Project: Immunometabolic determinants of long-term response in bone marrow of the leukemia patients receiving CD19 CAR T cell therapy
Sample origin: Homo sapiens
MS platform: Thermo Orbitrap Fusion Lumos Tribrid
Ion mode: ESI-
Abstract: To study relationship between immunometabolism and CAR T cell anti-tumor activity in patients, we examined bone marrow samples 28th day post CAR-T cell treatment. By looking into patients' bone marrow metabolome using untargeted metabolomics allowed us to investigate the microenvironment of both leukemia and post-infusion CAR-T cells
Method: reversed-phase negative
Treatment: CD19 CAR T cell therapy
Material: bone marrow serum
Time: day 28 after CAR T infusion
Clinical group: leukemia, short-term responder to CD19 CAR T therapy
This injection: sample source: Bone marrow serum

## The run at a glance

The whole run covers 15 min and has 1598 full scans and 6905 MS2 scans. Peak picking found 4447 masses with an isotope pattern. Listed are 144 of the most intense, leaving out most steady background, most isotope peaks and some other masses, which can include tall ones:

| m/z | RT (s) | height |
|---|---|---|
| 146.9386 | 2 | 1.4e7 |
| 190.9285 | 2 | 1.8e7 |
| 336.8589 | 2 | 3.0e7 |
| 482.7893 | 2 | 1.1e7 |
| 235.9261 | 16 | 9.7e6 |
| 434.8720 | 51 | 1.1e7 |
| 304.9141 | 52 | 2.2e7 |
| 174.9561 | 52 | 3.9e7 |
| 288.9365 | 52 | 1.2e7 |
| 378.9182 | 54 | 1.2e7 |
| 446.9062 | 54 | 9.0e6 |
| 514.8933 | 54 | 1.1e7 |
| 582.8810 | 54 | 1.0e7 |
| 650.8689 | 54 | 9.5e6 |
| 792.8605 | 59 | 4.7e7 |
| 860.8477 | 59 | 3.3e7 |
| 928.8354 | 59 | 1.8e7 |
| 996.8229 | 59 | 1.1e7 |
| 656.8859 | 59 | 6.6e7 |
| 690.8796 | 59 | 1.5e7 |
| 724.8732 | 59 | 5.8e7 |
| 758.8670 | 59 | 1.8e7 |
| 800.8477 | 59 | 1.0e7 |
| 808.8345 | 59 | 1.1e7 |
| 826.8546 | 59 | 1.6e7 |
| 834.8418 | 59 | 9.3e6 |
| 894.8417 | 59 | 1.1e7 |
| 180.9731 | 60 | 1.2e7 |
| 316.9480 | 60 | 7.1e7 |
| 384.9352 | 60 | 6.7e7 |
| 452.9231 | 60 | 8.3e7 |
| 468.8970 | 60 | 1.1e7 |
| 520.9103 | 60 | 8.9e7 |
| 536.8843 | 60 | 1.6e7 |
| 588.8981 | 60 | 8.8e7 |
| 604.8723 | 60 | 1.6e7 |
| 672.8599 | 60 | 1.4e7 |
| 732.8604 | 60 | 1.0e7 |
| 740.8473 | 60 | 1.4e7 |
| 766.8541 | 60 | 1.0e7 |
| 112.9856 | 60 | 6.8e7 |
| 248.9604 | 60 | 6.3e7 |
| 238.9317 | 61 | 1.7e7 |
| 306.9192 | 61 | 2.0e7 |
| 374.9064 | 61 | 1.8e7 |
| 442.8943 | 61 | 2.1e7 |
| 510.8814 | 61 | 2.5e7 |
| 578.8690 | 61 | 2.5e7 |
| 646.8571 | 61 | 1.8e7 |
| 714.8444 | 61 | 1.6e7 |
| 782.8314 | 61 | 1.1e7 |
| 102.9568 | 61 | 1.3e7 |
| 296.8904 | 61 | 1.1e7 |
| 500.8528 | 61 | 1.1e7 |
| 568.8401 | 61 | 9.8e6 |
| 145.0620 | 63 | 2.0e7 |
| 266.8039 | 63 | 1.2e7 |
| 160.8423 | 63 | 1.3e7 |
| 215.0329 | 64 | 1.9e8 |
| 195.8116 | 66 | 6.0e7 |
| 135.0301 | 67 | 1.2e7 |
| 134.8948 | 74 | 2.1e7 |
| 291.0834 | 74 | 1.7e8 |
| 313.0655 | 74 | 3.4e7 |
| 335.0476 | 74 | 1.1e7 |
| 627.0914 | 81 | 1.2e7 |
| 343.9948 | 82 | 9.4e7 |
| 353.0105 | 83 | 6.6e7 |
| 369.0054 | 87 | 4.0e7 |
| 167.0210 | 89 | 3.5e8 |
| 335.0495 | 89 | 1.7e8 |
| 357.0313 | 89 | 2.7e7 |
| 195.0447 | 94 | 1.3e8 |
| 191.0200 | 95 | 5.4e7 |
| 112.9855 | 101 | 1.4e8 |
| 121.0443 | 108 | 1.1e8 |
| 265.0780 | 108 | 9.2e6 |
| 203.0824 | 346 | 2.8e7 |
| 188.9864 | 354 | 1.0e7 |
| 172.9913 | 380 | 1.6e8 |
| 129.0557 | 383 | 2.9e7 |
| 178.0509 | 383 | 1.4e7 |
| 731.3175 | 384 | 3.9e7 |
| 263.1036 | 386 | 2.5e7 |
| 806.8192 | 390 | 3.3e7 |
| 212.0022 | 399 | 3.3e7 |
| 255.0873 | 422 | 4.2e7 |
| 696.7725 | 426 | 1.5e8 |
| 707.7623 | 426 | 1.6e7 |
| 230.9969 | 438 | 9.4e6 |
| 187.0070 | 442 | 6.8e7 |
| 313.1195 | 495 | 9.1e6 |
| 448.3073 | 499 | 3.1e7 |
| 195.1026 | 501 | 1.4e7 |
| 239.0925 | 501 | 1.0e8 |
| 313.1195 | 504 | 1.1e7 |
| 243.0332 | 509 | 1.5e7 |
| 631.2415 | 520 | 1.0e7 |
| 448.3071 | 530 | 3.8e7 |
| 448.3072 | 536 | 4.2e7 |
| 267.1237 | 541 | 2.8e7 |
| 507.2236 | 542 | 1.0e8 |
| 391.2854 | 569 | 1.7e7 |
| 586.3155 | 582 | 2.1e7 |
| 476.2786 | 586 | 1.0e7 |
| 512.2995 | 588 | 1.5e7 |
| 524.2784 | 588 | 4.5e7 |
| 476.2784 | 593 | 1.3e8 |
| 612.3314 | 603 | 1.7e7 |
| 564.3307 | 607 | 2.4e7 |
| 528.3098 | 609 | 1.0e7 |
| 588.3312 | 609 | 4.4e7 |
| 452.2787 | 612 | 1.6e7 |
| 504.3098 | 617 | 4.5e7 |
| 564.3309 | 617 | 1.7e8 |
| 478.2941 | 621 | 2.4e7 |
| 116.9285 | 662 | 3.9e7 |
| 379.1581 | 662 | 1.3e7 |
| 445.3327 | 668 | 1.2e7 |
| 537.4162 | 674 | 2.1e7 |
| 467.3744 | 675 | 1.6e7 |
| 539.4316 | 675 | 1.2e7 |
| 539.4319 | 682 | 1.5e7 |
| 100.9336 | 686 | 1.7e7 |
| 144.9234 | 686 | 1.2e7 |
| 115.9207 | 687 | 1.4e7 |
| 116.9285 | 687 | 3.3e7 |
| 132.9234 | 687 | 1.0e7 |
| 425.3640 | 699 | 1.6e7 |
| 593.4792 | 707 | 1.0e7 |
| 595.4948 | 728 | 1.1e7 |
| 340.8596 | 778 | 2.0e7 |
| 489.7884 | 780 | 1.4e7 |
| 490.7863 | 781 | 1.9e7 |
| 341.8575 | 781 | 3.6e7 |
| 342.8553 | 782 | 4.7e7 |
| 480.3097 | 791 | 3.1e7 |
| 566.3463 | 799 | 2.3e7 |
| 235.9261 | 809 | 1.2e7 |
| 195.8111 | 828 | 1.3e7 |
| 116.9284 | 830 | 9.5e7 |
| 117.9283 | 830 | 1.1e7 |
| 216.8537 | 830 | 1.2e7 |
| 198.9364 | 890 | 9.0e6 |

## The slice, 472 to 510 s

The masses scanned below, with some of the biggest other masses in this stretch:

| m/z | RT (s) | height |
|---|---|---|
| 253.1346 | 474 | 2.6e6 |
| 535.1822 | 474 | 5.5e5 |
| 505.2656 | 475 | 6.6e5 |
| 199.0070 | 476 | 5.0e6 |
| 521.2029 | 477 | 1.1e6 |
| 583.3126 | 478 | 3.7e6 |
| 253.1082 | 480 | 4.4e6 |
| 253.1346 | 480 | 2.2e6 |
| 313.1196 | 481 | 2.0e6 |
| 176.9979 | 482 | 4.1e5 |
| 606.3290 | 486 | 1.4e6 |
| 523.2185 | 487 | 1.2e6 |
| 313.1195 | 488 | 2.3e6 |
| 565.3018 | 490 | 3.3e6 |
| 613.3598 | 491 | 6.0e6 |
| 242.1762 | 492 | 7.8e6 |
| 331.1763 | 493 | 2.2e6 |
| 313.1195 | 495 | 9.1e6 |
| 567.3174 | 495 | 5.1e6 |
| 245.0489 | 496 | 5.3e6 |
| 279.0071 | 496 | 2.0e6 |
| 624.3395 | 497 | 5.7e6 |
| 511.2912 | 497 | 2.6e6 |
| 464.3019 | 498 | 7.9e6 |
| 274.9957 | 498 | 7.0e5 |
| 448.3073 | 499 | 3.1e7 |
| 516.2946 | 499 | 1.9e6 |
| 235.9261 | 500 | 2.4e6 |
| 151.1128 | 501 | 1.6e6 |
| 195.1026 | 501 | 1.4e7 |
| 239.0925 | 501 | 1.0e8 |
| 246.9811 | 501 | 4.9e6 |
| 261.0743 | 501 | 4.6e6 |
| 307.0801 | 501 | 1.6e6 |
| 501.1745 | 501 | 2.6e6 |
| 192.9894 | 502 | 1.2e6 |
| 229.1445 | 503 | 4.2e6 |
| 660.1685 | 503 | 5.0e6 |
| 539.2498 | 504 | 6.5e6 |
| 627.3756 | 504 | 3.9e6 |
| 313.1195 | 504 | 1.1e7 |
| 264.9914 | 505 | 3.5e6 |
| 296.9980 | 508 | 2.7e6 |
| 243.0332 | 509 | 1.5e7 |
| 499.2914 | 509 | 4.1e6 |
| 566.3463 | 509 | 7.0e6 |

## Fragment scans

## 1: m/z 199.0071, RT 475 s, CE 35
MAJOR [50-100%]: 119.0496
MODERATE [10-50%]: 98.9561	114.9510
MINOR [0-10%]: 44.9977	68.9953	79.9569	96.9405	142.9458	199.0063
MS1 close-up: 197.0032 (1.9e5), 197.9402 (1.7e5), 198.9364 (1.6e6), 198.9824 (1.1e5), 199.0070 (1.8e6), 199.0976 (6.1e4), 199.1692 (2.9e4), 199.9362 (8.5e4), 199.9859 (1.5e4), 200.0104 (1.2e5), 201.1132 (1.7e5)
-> C8H7O4S-; most likely C8H8O4S as [M-H]-. No structure assigned.
Annotated peaks: 119.0496 C8H7O- (SO3 lost); 199.0063 C8H7O4S- (precursor)
Ranked candidates for C8H8O4S [M-H]-: (3-ethenylphenyl)oxidanesulfonic acid, C=Cc1cccc(OS(=O)(=O)O)c1 26%; 4-vinylphenol sulfate, C=Cc1ccc(OS(=O)(=O)O)cc1 7%; none of these 67%

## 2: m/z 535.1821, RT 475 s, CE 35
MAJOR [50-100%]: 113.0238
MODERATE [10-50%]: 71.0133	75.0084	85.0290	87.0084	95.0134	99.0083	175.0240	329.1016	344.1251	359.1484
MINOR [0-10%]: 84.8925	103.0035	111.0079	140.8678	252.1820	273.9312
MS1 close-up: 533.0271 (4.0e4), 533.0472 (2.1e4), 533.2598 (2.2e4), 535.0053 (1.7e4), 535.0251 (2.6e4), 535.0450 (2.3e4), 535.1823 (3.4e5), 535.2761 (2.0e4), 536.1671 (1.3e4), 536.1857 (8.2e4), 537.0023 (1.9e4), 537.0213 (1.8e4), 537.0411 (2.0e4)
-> Tentative composition C26H31O12-.
Annotated peaks: 71.0133 C3H3O2-; 75.0084 C2H3O3-; 85.0290 C4H5O2-; 87.0084 C3H3O3-; 95.0134 C5H3O2-; 99.0083 C4H3O3-; 103.0035 C3H3O4-; 111.0079 C5H3O3-; 113.0238 C5H5O3-; 175.0240 C6H7O6-; 329.1016 C18H17O6-; 344.1251 C19H20O6-•; 359.1484 C20H23O6-

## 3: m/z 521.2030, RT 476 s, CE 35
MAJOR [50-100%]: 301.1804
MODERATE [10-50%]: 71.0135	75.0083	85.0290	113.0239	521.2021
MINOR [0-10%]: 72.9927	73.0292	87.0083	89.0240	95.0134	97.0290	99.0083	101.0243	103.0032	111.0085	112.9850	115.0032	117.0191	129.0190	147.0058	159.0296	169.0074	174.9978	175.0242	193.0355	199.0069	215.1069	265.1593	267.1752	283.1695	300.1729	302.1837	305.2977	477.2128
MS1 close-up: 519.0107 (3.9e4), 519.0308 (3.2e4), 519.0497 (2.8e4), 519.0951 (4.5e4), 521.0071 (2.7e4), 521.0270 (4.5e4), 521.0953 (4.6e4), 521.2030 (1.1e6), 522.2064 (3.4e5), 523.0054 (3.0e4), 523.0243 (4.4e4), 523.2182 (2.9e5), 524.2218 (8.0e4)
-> C26H33O11-; most likely C26H34O11 as [M-H]-. No structure assigned.

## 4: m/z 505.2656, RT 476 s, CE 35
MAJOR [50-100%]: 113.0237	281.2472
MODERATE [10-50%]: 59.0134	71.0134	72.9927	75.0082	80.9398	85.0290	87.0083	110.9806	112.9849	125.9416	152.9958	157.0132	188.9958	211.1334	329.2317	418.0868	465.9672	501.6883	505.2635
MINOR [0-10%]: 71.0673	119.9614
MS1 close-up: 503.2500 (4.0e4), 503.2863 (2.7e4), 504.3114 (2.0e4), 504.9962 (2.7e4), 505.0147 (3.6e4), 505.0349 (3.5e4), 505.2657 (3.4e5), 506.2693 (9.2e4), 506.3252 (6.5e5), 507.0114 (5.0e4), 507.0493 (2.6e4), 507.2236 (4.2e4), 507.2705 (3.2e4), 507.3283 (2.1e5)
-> C24H41O11-; most likely C24H42O11 as [M-H]-. No structure assigned.
Annotated peaks: 59.0134 C2H3O2-; 71.0134 C3H3O2-; 72.9927 C2HO3-; 75.0082 C2H3O3-; 85.0290 C4H5O2-; 87.0083 C3H3O3-; 113.0237 C5H5O3-; 157.0132 C6H5O5-; 211.1334 C12H19O3-; 281.2472 C18H33O2-; 329.2317 C18H33O5-; 505.2635 C24H41O11- (precursor)

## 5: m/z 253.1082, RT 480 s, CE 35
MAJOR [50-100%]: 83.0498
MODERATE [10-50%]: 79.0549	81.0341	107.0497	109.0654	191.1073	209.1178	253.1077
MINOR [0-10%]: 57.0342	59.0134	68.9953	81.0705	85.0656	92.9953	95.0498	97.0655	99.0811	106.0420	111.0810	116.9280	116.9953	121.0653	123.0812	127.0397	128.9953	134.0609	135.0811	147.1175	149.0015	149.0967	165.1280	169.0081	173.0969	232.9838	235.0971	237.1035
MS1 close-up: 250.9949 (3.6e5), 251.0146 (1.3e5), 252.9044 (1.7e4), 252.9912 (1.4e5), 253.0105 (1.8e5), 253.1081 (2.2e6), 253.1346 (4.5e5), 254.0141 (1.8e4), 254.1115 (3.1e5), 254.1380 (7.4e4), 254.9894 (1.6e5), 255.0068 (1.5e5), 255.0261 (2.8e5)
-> C13H17O5-; most likely C13H18O5 as [M-H]-. No structure assigned.
Annotated peaks: 59.0134 C2H3O2-; 79.0549 C6H7-; 81.0341 C5H5O-; 81.0705 C6H9-; 83.0498 C5H7O-; 85.0656 C5H9O-; 95.0498 C6H7O-; 107.0497 C7H7O-; 109.0654 C7H9O-; 135.0811 C9H11O-; 149.0967 C10H13O-; 165.1280 C11H17O- (C2O4 lost); 173.0969 C12H13O- (CH4O4 lost); 191.1073 C12H15O2- (CH2O3 lost); 209.1178 C12H17O3- (CO2 lost); 235.0971 C13H15O4- (H2O lost); 253.1077 C13H17O5- (precursor)

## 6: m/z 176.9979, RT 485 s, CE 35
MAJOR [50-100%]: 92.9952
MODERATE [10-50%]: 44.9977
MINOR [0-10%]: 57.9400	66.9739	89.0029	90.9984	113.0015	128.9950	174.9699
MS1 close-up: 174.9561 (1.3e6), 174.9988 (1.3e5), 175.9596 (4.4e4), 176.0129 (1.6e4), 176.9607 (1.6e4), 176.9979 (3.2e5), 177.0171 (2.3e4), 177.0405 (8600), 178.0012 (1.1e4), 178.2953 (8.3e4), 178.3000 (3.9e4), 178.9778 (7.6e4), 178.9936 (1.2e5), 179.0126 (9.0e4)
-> Ion formula C4H2F5O2-; adduct and structure open.
Annotated peaks: 44.9977 CHO2-; 92.9952 C3F3- (CH2F2O2 lost); 113.0015 C3HF4- (CHFO2 lost)

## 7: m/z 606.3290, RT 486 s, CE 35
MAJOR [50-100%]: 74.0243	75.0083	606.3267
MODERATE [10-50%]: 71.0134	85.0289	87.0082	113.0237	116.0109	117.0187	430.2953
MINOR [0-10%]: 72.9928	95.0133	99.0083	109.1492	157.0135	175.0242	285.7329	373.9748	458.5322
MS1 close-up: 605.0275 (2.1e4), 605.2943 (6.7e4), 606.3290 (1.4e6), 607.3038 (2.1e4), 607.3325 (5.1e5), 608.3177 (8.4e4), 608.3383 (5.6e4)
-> C32H48NO10-; most likely C32H49NO10 as [M-H]-. No structure assigned. Likely class: Steroids and steroid derivatives.
Annotated peaks: 71.0134 C3H3O2-; 72.9928 C2HO3-; 74.0243 C2H4NO2-; 75.0083 C2H3O3-; 85.0289 C4H5O2-; 87.0082 C3H3O3-; 95.0133 C5H3O2-; 99.0083 C4H3O3-; 113.0237 C5H5O3-; 117.0187 C4H5O4-; 157.0135 C6H5O5-; 175.0242 C6H7O6-; 606.3267 C32H48NO10- (precursor)
Ranked candidates for C32H49NO10 [M-H]-: CC(CCC(=O)NCC(=O)O)C1CCC2C3CC=C4CC(OC5OC(C(=O)O)C(O)C(O)C5O)CCC4(C)C3CCC12C (in silico) 17%; none of these 83%

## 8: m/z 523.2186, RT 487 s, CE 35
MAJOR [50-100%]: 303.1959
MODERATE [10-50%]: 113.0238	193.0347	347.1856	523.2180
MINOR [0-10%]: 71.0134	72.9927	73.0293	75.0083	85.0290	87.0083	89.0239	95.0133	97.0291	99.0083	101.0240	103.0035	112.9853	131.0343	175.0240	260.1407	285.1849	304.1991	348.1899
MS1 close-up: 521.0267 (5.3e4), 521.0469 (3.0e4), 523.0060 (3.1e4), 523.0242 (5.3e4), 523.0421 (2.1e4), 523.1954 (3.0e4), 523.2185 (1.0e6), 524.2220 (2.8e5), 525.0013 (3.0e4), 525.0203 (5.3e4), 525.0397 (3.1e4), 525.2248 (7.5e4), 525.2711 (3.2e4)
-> C26H35O11-; most likely C26H36O11 as [M-H]-. No structure assigned.
Annotated peaks: 71.0134 C3H3O2-; 72.9927 C2HO3-; 85.0290 C4H5O2-; 113.0238 C5H5O3-; 193.0347 C6H9O7-; 303.1959 C19H27O3-; 523.2180 C26H35O11- (precursor)

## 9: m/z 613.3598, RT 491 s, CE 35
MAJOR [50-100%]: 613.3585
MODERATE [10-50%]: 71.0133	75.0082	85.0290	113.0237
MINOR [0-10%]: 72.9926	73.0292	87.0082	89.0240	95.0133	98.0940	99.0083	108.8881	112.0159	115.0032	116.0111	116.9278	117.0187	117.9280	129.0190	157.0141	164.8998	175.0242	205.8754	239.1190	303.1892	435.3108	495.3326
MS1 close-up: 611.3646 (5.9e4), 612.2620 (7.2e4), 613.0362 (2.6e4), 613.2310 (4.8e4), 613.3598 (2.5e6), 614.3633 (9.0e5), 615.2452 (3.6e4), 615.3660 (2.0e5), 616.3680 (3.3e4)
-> Tentative composition C32H53O11-.
Annotated peaks: 71.0133 C3H3O2-; 72.9926 C2HO3-; 75.0082 C2H3O3-; 85.0290 C4H5O2-; 87.0082 C3H3O3-; 95.0133 C5H3O2-; 99.0083 C4H3O3-; 113.0237 C5H5O3-; 115.0032 C4H3O4-; 117.0187 C4H5O4-; 175.0242 C6H7O6-; 613.3585 C32H53O11- (precursor)

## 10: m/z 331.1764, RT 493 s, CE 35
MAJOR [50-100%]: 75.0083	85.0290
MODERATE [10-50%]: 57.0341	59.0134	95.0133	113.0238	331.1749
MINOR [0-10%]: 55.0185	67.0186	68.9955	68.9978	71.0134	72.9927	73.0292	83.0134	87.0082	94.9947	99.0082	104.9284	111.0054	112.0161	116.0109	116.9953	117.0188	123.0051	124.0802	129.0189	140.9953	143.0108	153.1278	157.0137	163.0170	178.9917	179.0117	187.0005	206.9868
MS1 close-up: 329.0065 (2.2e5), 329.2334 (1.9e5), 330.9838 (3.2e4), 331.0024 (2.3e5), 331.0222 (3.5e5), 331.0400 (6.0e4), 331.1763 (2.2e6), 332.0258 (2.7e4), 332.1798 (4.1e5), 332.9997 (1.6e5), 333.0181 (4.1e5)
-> Ion formula C16H27O7-; adduct and structure open.
Annotated peaks: 55.0185 C3H3O-; 57.0341 C3H5O-; 59.0134 C2H3O2-; 71.0134 C3H3O2-; 72.9927 C2HO3-; 75.0083 C2H3O3-; 85.0290 C4H5O2-; 87.0082 C3H3O3-; 95.0133 C5H3O2-; 99.0082 C4H3O3-; 113.0238 C5H5O3-; 331.1749 C16H27O7- (precursor)

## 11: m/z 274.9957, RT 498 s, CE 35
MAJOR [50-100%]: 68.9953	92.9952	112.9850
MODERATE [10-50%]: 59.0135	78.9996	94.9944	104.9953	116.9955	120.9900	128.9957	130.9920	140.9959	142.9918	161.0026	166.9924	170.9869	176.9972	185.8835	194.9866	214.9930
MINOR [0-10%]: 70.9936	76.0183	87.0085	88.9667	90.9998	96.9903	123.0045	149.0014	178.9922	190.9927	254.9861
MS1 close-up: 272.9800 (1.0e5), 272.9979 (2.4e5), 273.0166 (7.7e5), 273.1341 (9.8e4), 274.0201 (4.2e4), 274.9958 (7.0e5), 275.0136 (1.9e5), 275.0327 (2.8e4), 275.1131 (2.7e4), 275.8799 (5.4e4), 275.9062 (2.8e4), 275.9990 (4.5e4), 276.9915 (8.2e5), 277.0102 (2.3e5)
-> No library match. No confident formula.

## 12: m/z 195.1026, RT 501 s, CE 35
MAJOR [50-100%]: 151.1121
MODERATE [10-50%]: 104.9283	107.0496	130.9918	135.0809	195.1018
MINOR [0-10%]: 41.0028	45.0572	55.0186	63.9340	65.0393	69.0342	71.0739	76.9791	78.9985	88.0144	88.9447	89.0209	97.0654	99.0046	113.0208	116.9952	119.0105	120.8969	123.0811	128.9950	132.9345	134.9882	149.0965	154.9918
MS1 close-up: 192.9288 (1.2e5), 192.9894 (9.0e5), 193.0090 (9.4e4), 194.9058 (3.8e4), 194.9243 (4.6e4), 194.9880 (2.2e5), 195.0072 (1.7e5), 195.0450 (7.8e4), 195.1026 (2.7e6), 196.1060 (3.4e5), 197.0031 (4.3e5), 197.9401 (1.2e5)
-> Ion formula C11H15O3-; adduct and structure open.
Annotated peaks: 41.0028 C2HO-; 65.0393 C5H5-; 69.0342 C4H5O-; 97.0654 C6H9O- (C5H6O2 lost); 107.0496 C7H7O- (C4H8O2 lost); 135.0809 C9H11O- (C2H4O2 lost); 149.0965 C10H13O- (CH2O2 lost); 151.1121 C10H15O- (CO2 lost); 195.1018 C11H15O3- (precursor)

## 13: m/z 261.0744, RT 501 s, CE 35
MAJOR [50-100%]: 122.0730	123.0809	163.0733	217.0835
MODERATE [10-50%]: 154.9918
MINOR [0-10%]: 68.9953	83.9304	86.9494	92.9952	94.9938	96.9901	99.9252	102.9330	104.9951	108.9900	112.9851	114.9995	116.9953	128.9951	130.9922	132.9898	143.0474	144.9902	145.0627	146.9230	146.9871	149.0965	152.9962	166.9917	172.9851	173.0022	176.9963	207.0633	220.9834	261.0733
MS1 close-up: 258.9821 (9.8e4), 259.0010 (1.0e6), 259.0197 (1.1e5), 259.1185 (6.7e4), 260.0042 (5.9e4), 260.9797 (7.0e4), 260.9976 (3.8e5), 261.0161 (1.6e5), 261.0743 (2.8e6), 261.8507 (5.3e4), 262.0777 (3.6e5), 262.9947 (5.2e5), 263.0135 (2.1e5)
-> C12H14NaO5-; most likely C12H16O5 as [M+Na-2H]-. No structure assigned. This ion alone may not settle the call.
Annotated peaks: 92.9952 C3H2NaO2-; 104.9951 C4H2NaO2-; 122.0730 C8H10O-•; 123.0809 C8H11O-; 145.0627 C8H10NaO-; 163.0733 C8H12NaO2- (C4H2O3 lost); 217.0835 C11H14NaO3- (CO2 lost); 261.0733 C12H14NaO5- (precursor)

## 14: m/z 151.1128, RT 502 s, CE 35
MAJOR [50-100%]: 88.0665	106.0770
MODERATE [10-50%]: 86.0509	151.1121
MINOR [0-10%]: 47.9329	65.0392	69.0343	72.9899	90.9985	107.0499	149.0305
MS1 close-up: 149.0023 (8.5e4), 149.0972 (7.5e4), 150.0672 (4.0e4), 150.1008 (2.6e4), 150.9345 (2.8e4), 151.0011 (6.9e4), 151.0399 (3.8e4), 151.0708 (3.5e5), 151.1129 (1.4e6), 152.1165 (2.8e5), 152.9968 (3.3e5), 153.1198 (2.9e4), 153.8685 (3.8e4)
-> Elutes with scan 12, whose fragments include this mass, so it may be a piece formed before the scan. From this scan alone: C10H15O-; most likely C10H16O as [M-H]-. No structure assigned. Some main peaks are unassigned, so the spectrum may be mixed.

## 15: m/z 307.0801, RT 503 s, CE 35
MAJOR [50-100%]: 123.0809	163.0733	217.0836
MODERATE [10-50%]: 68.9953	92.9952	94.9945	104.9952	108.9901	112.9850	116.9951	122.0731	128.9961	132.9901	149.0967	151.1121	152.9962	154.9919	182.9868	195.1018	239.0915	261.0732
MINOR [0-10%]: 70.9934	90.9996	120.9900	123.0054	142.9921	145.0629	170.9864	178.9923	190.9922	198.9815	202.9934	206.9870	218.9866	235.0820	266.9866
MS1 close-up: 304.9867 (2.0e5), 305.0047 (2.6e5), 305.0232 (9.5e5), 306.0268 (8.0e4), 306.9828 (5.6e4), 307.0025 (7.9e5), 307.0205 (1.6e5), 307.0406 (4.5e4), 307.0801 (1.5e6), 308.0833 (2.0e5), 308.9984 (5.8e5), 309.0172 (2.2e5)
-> Comes out with scan 13, and the two masses fit one molecule, C12H16O5, as [M+Na-2H]- there and [M-H+HCOONa]- here. That would make the ion C13H16NaO7-.
Annotated peaks: 68.9953 CH2NaO2-; 92.9952 C3H2NaO2-; 104.9952 C4H2NaO2-; 108.9901 C3H2NaO3-; 112.9850 C2H2NaO4-; 120.9900 C4H2NaO3-; 122.0731 C8H10O-•; 123.0054 C4H4NaO3-; 123.0809 C8H11O-; 145.0629 C8H10NaO-; 149.0967 C10H13O-; 151.1121 C10H15O-; 163.0733 C8H12NaO2-; 195.1018 C11H15O3-; 217.0836 C11H14NaO3- (C2H2O4 lost); 235.0820 C9H15O7- (C4HNa lost); 239.0915 C12H15O5- (CHNaO2 lost); 261.0732 C12H14NaO5- (CH2O2 lost)

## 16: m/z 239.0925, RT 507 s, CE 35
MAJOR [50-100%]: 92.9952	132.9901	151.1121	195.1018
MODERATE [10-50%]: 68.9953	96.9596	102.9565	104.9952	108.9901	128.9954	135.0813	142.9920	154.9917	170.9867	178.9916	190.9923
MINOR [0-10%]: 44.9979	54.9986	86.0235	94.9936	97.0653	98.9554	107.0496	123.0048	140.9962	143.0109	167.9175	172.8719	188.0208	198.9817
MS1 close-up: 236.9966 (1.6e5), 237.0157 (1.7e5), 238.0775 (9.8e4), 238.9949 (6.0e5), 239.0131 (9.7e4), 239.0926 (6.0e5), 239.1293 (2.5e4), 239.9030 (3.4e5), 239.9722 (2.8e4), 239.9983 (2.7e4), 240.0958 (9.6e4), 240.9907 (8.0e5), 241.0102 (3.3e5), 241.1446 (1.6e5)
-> Comes out with scan 13, and together they fit one molecule, C12H16O5, as [M+Na-2H]- there and [M-H]- here. The ion is then C12H15O5-.

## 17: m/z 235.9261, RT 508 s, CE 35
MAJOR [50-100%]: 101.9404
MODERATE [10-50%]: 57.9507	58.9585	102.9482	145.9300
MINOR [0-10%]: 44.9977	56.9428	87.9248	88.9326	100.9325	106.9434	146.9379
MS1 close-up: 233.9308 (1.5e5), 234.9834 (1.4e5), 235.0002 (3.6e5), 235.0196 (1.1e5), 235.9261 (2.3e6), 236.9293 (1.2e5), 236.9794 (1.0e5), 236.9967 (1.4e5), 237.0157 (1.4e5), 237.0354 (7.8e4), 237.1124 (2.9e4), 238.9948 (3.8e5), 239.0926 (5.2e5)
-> Reads as inorganic or metal-containing ion.

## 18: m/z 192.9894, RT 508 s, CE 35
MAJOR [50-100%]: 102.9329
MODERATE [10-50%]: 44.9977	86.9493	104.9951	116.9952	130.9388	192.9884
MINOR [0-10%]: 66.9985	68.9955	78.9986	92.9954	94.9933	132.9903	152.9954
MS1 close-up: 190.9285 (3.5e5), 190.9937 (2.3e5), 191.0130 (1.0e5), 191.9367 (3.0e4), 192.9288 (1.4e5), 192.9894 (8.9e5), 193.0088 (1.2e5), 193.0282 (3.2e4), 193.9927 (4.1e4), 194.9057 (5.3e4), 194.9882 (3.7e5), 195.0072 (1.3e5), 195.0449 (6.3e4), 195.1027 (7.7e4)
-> Tentative composition C5F7-. This ion alone may not settle the call. Some main peaks are unassigned, so the spectrum may be mixed.

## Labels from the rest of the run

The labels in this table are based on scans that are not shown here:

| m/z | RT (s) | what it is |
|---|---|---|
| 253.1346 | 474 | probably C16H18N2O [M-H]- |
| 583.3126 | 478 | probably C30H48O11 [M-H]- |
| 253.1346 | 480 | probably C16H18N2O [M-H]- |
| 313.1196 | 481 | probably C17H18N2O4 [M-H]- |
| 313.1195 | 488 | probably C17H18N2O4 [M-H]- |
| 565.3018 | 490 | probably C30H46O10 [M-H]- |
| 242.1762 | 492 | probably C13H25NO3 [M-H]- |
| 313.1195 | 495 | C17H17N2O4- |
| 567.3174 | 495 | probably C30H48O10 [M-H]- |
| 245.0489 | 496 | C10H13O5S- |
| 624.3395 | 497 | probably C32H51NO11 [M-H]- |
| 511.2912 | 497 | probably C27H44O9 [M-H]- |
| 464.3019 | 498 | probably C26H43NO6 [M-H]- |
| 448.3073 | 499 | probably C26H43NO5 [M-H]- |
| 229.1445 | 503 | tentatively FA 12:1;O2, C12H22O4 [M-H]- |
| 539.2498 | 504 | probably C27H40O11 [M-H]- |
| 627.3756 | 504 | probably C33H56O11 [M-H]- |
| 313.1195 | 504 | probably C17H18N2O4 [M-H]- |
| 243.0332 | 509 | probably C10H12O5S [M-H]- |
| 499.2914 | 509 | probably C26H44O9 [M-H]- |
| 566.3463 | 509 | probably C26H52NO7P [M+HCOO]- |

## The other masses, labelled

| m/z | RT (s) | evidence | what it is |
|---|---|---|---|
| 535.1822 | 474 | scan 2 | tentatively C26H31O12- |
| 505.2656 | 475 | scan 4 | probably C24H42O11 [M-H]- |
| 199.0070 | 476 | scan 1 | probably C8H8O4S [M-H]- |
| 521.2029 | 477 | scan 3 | probably C26H34O11 [M-H]- |
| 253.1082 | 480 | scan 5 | probably C13H18O5 [M-H]- |
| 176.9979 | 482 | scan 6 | C4H2F5O2- |
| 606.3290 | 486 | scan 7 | probably C32H49NO10 [M-H]- |
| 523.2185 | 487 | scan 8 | probably C26H36O11 [M-H]- |
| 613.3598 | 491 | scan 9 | tentatively C32H53O11- |
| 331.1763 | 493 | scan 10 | C16H27O7- |
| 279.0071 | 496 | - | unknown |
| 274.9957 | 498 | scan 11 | unknown |
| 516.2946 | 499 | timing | probably [M-H+HCOONa]- of the molecule that gives 448.3073 (C26H43NO5) |
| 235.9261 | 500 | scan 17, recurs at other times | probably an inorganic or metal-containing ion (perhaps background, or a peak's tail) |
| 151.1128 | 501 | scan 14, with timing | C10H15O-, probably an in-source fragment of the molecule that gives 195.1026 (C11H15O3-) |
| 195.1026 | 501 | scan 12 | C11H15O3- |
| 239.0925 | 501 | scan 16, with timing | probably [M-H]- of the molecule that gives 261.0743 (C12H16O5) |
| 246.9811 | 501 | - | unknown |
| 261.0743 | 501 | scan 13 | probably C12H16O5 [M+Na-2H]- |
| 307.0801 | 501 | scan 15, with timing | probably [M-H+HCOONa]- of the molecule that gives 261.0743 (C12H16O5) |
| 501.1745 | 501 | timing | probably [2M+Na-2H]- of the molecule that gives 261.0743 (C12H16O5) |
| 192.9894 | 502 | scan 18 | tentatively C5F7- (the spectrum may be mixed) |
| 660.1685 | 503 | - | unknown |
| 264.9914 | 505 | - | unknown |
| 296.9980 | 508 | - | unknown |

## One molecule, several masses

- At 499 s, 2 masses probably come from one molecule, C26H43NO5: 448.3073 [M-H]- and 516.2946 [M-H+HCOONa]-.
- At 501 s, 4 masses probably come from one molecule, C12H16O5: 261.0743 [M+Na-2H]-, 239.0925 [M-H]-, 307.0801 [M-H+HCOONa]- and 501.1745 [2M+Na-2H]-.